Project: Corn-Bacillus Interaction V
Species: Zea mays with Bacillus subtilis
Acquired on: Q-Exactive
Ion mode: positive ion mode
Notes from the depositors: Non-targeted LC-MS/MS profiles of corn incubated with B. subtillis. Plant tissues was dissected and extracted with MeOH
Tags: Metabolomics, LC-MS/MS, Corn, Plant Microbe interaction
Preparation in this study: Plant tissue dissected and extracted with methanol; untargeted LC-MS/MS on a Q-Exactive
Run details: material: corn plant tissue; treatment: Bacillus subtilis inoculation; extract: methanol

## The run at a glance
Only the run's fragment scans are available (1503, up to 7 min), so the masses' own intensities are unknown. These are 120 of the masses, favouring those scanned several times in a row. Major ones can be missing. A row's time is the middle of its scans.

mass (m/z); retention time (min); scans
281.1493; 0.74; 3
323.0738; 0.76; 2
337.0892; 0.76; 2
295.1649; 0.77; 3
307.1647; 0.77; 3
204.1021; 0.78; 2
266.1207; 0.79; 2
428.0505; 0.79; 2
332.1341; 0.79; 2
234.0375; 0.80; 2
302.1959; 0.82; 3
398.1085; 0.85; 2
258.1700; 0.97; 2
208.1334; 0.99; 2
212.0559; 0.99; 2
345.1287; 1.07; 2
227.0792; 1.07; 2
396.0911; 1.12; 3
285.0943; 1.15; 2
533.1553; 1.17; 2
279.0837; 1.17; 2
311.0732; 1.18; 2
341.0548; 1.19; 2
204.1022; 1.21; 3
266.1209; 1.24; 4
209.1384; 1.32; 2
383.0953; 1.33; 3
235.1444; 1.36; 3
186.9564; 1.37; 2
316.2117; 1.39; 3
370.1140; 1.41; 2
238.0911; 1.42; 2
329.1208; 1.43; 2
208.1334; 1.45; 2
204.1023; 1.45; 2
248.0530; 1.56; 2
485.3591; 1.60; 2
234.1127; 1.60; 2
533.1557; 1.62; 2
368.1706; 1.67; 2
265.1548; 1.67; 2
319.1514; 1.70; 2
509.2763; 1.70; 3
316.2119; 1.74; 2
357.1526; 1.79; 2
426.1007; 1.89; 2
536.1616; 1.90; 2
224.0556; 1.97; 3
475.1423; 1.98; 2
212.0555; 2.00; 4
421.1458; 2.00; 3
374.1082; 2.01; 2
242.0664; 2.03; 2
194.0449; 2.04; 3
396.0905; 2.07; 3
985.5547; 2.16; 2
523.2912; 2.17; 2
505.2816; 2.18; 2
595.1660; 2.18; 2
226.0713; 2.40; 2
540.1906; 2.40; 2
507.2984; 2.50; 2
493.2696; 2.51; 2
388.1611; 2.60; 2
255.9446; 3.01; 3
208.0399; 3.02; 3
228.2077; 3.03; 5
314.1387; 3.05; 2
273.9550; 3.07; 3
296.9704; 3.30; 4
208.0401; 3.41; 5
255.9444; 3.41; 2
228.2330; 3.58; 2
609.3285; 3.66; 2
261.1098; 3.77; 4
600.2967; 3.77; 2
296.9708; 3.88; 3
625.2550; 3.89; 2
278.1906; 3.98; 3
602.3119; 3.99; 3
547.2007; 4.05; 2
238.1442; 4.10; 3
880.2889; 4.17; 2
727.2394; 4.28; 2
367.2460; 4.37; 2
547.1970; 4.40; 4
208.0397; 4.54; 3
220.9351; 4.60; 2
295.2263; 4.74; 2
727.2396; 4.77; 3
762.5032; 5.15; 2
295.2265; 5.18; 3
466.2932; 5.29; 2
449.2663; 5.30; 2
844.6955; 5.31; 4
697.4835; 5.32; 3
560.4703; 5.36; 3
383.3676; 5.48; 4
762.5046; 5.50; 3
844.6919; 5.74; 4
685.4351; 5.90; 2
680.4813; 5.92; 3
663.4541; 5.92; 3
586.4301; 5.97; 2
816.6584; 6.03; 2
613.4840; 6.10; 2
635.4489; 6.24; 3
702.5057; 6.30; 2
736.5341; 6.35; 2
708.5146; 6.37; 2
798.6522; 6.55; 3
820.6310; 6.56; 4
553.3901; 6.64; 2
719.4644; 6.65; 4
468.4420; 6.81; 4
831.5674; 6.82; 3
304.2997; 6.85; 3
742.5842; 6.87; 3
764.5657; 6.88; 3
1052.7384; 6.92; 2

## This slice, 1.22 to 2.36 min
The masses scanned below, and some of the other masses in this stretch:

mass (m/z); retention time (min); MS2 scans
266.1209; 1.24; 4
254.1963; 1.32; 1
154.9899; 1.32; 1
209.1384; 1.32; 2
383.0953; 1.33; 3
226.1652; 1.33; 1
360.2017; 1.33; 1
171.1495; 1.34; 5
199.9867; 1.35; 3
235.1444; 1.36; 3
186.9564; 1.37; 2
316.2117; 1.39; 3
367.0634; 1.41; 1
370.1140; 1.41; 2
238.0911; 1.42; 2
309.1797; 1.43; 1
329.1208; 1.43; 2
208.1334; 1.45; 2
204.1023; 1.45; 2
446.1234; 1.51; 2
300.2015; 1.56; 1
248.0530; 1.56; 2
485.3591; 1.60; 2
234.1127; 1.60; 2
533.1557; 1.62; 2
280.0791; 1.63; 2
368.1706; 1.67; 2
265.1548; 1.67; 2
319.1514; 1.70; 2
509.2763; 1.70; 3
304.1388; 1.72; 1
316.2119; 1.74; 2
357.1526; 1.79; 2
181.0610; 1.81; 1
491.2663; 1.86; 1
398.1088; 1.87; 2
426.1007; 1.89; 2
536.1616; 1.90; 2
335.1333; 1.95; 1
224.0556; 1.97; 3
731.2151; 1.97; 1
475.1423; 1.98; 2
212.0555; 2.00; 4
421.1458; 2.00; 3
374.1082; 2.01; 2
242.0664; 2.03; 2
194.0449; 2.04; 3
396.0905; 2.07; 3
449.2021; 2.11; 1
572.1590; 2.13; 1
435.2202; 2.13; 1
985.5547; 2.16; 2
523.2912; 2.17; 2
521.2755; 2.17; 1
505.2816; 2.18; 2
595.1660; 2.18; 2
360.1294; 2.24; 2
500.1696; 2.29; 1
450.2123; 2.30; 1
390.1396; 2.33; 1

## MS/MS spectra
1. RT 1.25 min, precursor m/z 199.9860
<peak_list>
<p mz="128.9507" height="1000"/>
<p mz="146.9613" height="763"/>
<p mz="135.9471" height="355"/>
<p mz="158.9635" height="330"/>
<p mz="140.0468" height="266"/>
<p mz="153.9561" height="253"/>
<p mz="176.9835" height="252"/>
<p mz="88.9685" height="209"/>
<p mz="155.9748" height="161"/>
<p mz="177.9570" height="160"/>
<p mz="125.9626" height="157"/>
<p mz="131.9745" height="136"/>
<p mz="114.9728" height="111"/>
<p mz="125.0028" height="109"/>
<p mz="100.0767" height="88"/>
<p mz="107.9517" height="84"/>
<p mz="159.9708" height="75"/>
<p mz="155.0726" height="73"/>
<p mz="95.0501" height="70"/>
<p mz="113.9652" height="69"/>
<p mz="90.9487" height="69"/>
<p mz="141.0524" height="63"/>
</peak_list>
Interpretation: Likely inorganic or metal-containing ion.

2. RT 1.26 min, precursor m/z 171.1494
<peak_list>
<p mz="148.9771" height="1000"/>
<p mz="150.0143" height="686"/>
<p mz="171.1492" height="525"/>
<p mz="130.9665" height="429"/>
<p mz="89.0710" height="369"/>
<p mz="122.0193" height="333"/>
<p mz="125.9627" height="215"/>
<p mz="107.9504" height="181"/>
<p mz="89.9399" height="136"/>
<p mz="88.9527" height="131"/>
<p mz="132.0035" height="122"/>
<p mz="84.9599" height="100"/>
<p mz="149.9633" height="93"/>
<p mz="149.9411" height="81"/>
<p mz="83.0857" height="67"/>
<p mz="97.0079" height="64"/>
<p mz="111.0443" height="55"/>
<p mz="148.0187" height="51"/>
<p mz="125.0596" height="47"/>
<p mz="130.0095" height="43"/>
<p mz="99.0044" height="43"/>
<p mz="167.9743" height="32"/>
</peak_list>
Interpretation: Tentative composition C9H19N2O+. A better scan would help confirm this. Much of the strong signal is not assigned to this ion.

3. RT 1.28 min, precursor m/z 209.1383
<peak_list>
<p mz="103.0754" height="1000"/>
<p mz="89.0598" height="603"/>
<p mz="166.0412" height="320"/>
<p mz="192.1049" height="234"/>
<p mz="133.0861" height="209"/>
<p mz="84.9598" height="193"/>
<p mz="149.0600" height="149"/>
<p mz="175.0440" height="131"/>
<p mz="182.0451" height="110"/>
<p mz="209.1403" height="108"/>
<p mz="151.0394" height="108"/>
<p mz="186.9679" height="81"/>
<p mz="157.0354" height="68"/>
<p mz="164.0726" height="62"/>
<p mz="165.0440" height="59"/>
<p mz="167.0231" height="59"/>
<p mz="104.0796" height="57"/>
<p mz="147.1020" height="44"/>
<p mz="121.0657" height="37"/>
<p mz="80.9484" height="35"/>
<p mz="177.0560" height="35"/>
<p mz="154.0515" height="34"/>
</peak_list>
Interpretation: [M+H]+ of C9H20O5; best candidate, uncertain: COCCOCCOCCOCCO. Likely class: Organooxygen compounds.
Chance of each structure for C9H20O5 [M+H]+: COCCOCCOCCOCCO (52%); none of these (48%)
Peak assignments: m/z 89.0598 C4H9O2+; m/z 103.0754 C5H11O2+; m/z 133.0861 C6H13O3+ (loss of C3H8O2); m/z 147.1020 C7H15O3+ (loss of C2H6O2); m/z 209.1403 precursor

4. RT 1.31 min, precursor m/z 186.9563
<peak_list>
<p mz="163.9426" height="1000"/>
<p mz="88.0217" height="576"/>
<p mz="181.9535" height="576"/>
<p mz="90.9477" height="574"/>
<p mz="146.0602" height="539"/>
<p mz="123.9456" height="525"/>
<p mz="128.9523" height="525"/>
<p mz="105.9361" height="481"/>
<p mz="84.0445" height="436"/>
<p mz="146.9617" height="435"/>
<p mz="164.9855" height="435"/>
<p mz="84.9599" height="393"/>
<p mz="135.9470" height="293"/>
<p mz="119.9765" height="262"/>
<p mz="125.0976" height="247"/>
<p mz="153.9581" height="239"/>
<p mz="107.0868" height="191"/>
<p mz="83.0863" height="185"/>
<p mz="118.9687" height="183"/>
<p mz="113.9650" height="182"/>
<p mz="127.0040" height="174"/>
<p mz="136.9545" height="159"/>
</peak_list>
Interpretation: Likely inorganic or metal-containing ion.

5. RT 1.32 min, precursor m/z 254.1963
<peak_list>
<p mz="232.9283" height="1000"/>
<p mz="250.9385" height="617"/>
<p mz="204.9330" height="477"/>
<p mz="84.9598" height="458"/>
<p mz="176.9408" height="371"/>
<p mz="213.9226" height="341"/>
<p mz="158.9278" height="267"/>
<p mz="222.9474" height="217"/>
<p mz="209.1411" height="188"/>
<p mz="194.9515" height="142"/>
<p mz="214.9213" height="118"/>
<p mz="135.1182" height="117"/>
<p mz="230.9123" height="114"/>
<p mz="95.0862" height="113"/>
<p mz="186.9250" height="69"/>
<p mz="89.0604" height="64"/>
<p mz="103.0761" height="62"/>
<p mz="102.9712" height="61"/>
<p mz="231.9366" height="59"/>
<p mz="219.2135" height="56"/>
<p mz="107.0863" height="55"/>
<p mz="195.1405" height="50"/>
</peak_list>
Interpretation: Tentative composition C11H28NO5+. A better scan would help confirm this. Much of the strong signal is not assigned to this ion.

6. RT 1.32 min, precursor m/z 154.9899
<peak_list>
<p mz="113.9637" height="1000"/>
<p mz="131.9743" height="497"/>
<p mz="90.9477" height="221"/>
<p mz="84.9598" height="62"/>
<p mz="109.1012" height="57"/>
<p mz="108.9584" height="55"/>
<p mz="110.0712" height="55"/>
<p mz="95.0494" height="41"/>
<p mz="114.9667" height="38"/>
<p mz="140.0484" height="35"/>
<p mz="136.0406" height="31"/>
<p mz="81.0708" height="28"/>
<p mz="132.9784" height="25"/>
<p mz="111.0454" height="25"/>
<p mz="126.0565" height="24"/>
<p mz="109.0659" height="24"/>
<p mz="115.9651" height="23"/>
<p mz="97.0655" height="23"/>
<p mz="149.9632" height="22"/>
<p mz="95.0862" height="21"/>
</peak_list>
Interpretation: Reads as iron adduct ion (FeC4H7N2O+).

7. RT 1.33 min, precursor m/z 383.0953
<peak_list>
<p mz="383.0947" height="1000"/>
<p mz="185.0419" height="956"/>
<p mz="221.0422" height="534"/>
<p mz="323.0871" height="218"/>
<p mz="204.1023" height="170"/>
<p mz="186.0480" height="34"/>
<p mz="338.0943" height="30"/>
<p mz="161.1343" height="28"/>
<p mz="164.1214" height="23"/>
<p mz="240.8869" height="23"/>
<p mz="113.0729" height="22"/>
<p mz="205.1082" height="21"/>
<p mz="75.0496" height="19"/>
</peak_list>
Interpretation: Ion C15H20NaO10+, likely [M+Na]+ of C15H20O10; structure open.
Chance of each structure for C15H20O10 [M+Na]+: Benzoic acid + 1O, 2MeO, O-Hex, COc1cc(C(=O)OC2OC(CO)C(O)C(O)C2O)cc(OC)c1O (7%); Glucosyringic acid, COc1cc(C(=O)O)cc(OC)c1OC1OC(CO)C(O)C(O)C1O (6%); none of these (87%)
Peak assignments: m/z 185.0419 C6H10NaO5+; m/z 221.0422 C9H10NaO5+; m/z 383.0947 precursor

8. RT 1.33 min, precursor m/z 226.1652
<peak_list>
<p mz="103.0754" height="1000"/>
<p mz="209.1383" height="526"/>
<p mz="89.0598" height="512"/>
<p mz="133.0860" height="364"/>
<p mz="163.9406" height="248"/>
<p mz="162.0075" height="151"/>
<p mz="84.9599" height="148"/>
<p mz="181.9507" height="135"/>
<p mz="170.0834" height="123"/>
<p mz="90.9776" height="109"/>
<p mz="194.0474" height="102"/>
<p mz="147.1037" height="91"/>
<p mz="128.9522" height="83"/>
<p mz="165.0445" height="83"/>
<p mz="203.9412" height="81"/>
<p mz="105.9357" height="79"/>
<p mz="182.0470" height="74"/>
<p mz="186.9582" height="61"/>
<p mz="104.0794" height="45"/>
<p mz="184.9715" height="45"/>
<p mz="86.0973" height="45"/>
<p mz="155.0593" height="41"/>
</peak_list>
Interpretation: Comes out with scan 3, and the two masses fit one molecule, C9H20O5, as [M+H]+ there and [M+NH4]+ here. [M+NH4]+ of C9H20O5; best candidate, uncertain: COCCOCCOCCOCCO. Likely class: Organooxygen compounds.
Chance of each structure for C9H20O5 [M+NH4]+: COCCOCCOCCOCCO (64%); none of these (36%)
Peak assignments: m/z 89.0598 C4H9O2+; m/z 103.0754 C5H11O2+; m/z 133.0860 C6H13O3+; m/z 209.1383 C9H21O5+ (loss of NH3)

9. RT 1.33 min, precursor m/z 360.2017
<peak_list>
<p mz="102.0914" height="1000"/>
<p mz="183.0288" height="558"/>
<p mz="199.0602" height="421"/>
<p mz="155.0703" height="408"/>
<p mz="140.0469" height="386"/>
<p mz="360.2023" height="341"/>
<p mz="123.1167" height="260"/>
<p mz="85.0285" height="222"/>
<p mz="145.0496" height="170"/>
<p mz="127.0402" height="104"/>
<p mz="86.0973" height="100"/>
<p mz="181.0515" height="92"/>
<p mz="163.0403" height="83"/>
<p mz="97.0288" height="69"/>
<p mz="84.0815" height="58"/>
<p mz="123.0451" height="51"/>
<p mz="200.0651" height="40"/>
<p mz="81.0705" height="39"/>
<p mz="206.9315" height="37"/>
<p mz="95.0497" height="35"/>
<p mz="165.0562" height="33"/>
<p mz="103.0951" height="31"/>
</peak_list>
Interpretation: Tentative composition C17H30NO7+. A better scan would help confirm this.
Peak assignments: m/z 84.0815 C5H10N+; m/z 85.0285 C4H5O2+; m/z 86.0973 C5H12N+; m/z 97.0288 C5H5O2+; m/z 102.0914 C5H12NO+; m/z 123.0451 C7H7O2+; m/z 123.1167 C9H15+; m/z 140.0469 C7H8O3+•; m/z 145.0496 C6H9O4+; m/z 155.0703 C8H11O3+; m/z 183.0288 C8H7O5+; m/z 199.0602 C9H11O5+; m/z 360.2023 precursor

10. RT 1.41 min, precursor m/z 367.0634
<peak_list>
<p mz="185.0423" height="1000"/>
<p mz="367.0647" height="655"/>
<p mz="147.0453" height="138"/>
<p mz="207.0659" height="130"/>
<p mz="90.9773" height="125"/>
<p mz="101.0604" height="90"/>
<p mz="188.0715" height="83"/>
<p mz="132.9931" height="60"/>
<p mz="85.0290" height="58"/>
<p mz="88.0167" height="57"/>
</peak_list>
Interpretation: Ion C14H16NaO10+, likely [M+Na]+ of C14H16O10; structure open.
Peak assignments: m/z 85.0290 C4H5O2+; m/z 101.0604 C5H9O2+; m/z 185.0423 C6H10NaO5+; m/z 207.0659 C11H11O4+; m/z 367.0647 precursor

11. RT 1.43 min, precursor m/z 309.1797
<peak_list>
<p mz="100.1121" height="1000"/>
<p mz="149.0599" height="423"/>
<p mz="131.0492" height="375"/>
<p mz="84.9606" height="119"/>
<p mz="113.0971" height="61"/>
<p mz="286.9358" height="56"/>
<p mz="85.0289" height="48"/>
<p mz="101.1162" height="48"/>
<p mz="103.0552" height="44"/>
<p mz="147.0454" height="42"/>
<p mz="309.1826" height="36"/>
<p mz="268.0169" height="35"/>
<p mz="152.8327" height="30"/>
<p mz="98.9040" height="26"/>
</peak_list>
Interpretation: Low-mass fragments fit 100.1121 C6H14N+. Tentative formulas, best first: C16H25N2O4+ 0.15. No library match.

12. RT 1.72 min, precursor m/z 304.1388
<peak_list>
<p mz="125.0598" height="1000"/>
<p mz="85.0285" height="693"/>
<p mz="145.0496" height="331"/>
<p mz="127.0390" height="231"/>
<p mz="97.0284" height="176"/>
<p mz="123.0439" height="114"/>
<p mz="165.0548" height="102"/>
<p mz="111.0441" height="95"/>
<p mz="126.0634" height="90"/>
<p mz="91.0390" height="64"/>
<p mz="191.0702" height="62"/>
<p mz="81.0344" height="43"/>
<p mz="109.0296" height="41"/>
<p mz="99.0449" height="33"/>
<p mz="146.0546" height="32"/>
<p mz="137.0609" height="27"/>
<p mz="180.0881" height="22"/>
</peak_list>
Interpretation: Ion C13H22NO7+, likely [M+NH4]+ of C13H18O7; structure open.
Chance of each structure for C13H18O7 [M+NH4]+: Guaiacol-beta-glucoside, COc1ccccc1OC1OC(CO)C(O)C(O)C1O (31%); Methylarbutin, COc1ccc(OC2OC(CO)C(O)C(O)C2O)cc1 (14%); 2-methoxy-6-(2-methoxyphenoxy)oxane-3,4,5-triol, COc1ccccc1OC1OC(OC)C(O)C(O)C1O (3%); none of these (52%)
Peak assignments: m/z 81.0344 C5H5O+; m/z 85.0285 C4H5O2+; m/z 91.0390 C3H7O3+; m/z 97.0284 C5H5O2+; m/z 111.0441 C6H7O2+; m/z 123.0439 C7H7O2+; m/z 125.0598 C7H9O2+; m/z 127.0390 C6H7O3+; m/z 145.0496 C6H9O4+; m/z 165.0548 C9H9O3+; m/z 191.0702 C11H11O3+

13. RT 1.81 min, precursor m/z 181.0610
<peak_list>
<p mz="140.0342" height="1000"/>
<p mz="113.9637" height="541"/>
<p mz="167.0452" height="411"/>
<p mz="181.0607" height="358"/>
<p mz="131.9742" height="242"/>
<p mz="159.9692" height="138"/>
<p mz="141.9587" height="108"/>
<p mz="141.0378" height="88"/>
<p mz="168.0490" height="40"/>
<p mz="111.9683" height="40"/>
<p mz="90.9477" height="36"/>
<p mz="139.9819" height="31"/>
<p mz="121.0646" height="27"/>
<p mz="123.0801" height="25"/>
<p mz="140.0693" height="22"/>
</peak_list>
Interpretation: Ion formula C8H9N2O3+; adduct and structure open.
Peak assignments: m/z 140.0342 C6H6NO3+ (loss of C2H3N); m/z 167.0452 C7H7N2O3+ (loss of CH2); m/z 181.0607 precursor

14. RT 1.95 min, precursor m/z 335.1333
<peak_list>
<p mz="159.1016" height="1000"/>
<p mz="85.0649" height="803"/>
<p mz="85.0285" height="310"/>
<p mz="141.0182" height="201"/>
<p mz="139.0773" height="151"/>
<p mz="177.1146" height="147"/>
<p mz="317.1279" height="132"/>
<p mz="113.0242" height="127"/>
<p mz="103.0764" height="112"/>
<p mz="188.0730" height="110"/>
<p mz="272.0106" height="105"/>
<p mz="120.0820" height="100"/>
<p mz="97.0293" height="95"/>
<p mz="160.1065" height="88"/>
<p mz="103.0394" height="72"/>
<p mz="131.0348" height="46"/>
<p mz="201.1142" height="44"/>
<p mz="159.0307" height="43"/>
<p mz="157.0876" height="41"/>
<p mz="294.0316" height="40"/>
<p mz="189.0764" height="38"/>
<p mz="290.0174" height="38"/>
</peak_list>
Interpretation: Ion formula C14H23O9+; adduct and structure open.
Peak assignments: m/z 85.0285 C4H5O2+; m/z 85.0649 C5H9O+; m/z 97.0293 C5H5O2+; m/z 103.0394 C4H7O3+; m/z 103.0764 C5H11O2+; m/z 113.0242 C5H5O3+; m/z 131.0348 C5H7O4+; m/z 141.0182 C6H5O4+; m/z 159.1016 C8H15O3+

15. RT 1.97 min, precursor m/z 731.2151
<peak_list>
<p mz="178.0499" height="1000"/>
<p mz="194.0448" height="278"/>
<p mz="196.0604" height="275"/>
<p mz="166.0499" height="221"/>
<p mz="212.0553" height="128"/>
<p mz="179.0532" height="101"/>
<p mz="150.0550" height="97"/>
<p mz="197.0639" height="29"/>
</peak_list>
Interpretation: Tentative formulas, best first: C31H43N2O14S2+ 0.11. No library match.

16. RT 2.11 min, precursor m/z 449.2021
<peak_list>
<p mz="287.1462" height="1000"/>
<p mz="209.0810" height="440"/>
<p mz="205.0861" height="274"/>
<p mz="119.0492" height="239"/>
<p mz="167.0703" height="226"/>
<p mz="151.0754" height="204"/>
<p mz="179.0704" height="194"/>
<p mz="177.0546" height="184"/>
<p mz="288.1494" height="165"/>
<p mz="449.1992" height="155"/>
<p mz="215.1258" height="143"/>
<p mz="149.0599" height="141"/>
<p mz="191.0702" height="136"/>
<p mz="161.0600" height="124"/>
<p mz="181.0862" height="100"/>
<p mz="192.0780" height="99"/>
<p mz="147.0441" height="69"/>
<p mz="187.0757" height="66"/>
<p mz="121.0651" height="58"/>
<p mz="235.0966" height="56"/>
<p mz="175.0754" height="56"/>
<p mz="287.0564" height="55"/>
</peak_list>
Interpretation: Low-mass fragments fit 121.0651 C8H9O+. Formula: undetermined. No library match.

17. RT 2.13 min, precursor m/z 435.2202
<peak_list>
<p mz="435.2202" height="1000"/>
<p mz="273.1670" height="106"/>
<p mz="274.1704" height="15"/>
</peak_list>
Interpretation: Ion C18H36NaO10+, likely [M+Na]+ of C18H36O10; structure open.
Peak assignments: m/z 273.1670 C12H26NaO5+; m/z 435.2202 precursor

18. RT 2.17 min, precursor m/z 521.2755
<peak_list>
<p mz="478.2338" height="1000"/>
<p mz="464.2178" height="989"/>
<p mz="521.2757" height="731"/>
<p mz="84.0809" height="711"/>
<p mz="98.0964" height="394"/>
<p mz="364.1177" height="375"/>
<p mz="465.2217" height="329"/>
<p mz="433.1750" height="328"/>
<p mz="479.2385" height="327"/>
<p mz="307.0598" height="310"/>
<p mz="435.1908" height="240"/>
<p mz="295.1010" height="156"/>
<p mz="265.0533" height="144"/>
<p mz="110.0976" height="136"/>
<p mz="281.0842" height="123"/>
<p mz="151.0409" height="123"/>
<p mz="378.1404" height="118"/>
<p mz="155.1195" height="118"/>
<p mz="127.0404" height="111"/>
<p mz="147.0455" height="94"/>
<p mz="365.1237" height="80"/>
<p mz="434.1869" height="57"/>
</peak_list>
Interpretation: Ion C29H37N4O5+, likely [M+H]+ of C29H36N4O5; structure open.
Peak assignments: m/z 84.0809 C5H10N+; m/z 98.0964 C6H12N+; m/z 281.0842 C20H11NO+•; m/z 307.0598 C18H11O5+; m/z 364.1177 C21H18NO5+; m/z 433.1750 C25H25N2O5+ (loss of C4H12N2); m/z 435.1908 C25H27N2O5+ (loss of C4H10N2); m/z 464.2178 C26H30N3O5+ (loss of C3H7N); m/z 478.2338 C27H32N3O5+ (loss of C2H5N); m/z 521.2757 precursor

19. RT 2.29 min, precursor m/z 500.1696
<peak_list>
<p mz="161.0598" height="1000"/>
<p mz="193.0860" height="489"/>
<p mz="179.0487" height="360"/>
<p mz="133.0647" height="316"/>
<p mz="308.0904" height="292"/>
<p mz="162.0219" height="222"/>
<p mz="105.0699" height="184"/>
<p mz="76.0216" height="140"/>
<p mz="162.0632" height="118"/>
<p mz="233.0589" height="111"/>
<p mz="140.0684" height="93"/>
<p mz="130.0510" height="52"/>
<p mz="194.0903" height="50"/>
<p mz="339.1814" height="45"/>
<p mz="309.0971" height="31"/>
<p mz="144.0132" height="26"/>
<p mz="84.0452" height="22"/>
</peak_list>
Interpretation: Ion C21H30N3O9S+, likely [M+H]+ of C21H29N3O9S; structure open. Likely class: Carboxylic acids and derivatives.
Chance of each structure for C21H29N3O9S [M+H]+: S-sinapylglutathione, COc1cc(C=CCSCC(NC(=O)CCC(N)C(=O)O)C(=O)NCC(=O)O)cc(OC)c1O (43%); sinapyl-glutathione, COc1cc(C=CCNC(CCC(=O)NC(CS)C(=O)NCC(=O)O)C(=O)O)cc(OC)c1O (6%); none of these (51%)
Peak assignments: m/z 76.0216 C2H6NS+; m/z 105.0699 C8H9+; m/z 133.0647 C9H9O+; m/z 161.0598 C10H9O2+; m/z 162.0219 C5H8NO3S+; m/z 193.0860 C11H13O3+; m/z 339.1814 C18H27O6+

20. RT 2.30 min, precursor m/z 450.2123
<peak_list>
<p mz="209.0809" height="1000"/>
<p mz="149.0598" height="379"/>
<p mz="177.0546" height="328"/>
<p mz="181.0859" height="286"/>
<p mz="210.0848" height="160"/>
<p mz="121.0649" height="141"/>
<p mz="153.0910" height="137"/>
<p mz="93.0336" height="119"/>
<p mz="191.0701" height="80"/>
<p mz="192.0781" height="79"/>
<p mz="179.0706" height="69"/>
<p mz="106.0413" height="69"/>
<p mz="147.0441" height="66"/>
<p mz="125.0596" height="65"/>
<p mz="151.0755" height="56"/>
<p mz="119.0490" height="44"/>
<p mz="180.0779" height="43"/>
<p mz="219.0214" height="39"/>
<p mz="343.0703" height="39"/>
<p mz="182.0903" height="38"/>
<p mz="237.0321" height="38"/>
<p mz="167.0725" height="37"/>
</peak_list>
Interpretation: Ion C23H32NO8+, likely [M+NH4]+ of C23H28O8; structure open.
Peak assignments: m/z 93.0336 C6H5O+; m/z 119.0490 C8H7O+; m/z 121.0649 C8H9O+; m/z 125.0596 C7H9O2+; m/z 147.0441 C9H7O2+; m/z 149.0598 C9H9O2+; m/z 151.0755 C9H11O2+; m/z 153.0910 C9H13O2+; m/z 177.0546 C10H9O3+; m/z 179.0706 C10H11O3+; m/z 181.0859 C10H13O3+; m/z 191.0701 C11H11O3+; m/z 209.0809 C11H13O4+

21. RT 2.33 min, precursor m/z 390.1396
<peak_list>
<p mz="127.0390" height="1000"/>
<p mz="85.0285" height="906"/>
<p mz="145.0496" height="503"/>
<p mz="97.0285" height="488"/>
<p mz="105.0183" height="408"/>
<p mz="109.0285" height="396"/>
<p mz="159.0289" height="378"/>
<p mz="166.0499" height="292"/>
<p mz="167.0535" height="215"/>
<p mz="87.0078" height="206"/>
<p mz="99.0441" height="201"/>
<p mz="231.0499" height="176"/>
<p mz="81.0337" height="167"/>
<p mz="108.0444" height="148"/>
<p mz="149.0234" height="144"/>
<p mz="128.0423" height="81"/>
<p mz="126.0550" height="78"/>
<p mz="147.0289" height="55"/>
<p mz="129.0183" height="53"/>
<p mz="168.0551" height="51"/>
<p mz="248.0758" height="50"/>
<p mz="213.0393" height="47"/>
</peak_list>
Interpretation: Ion formula C16H24NO10+; adduct and structure open.
Peak assignments: m/z 81.0337 C5H5O+; m/z 85.0285 C4H5O2+; m/z 87.0078 C3H3O3+; m/z 97.0285 C5H5O2+; m/z 99.0441 C5H7O2+; m/z 105.0183 C3H5O4+; m/z 109.0285 C6H5O2+; m/z 127.0390 C6H7O3+; m/z 129.0183 C5H5O4+; m/z 145.0496 C6H9O4+; m/z 147.0289 C5H7O5+; m/z 149.0234 C8H5O3+; m/z 159.0289 C6H7O5+; m/z 166.0499 C8H8NO3+; m/z 213.0393 C9H9O6+; m/z 231.0499 C9H11O7+; m/z 248.0758 C9H14NO7+

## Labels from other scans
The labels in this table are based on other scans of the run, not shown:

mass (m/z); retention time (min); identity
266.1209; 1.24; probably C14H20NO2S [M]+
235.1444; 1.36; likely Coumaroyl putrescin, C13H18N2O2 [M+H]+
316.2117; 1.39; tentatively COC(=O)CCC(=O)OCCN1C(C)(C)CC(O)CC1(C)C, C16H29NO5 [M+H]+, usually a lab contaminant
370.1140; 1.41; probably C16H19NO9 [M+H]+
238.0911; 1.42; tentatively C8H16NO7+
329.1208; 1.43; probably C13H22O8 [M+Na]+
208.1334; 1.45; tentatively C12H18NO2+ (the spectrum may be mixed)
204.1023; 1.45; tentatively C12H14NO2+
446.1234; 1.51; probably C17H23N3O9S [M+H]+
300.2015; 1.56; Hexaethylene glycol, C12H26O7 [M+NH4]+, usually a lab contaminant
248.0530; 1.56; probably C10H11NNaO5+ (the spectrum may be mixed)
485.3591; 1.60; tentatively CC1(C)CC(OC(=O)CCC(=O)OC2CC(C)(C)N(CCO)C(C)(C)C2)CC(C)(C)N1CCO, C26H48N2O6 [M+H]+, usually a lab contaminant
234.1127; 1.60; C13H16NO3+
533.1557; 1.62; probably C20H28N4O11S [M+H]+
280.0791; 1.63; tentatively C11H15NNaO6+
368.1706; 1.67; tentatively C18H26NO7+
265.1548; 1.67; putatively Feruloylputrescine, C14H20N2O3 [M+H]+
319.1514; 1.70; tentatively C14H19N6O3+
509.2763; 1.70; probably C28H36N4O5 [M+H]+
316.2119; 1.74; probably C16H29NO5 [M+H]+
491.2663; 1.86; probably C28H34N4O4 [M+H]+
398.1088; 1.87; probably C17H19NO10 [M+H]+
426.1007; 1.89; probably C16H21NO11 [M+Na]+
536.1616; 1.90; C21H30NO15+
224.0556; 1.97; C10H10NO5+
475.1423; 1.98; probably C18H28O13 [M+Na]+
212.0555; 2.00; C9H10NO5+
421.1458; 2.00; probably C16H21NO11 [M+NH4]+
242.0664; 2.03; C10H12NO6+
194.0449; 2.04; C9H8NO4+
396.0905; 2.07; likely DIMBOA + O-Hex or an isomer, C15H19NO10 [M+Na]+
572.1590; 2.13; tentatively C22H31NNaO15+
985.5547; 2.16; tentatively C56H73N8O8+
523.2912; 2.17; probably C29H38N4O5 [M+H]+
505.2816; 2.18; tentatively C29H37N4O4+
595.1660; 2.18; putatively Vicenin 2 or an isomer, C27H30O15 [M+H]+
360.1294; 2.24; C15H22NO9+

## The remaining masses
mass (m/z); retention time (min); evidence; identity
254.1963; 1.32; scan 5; tentatively C11H28NO5+ (the spectrum may be mixed)
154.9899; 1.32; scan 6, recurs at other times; probably an iron adduct ion (perhaps background, or a peak's tail)
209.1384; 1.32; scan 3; tentatively COCCOCCOCCOCCO, C9H20O5 [M+H]+, usually a lab contaminant
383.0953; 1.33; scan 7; probably C15H20O10 [M+Na]+
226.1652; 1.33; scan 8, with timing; probably [M+NH4]+ of the molecule that gives 209.1384 (tentatively COCCOCCOCCOCCO), usually a lab contaminant
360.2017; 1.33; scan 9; tentatively C17H30NO7+
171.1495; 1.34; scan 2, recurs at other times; tentatively C9H19N2O+ (the spectrum may be mixed) (perhaps background, or a peak's tail)
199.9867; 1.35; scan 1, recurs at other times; probably an inorganic or metal-containing ion (perhaps background, or a peak's tail)
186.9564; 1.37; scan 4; probably an inorganic or metal-containing ion
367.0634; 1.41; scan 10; probably C14H16O10 [M+Na]+
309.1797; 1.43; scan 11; unknown
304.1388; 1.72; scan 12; probably C13H18O7 [M+NH4]+
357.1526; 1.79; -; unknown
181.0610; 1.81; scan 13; C8H9N2O3+
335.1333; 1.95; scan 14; C14H23O9+
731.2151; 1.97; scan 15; unknown
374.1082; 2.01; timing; probably [M+H]+ of the molecule that gives 396.0905 (likely DIMBOA + O-Hex or an isomer)
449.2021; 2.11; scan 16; unknown
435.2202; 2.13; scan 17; probably C18H36O10 [M+Na]+
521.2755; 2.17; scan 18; probably C29H36N4O5 [M+H]+
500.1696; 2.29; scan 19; probably C21H29N3O9S [M+H]+
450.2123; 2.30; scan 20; probably C23H28O8 [M+NH4]+
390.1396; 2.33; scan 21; C16H24NO10+

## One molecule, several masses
- At 1.32 min, 2 masses probably come from one molecule, tentatively COCCOCCOCCOCCO (C9H20O5), usually a lab contaminant: 209.1384 [M+H]+ and 226.1652 [M+NH4]+.
- At 2.07 min, 2 masses probably come from one molecule, likely DIMBOA + O-Hex or an isomer (C15H19NO10): 396.0905 [M+Na]+ and 374.1082 [M+H]+.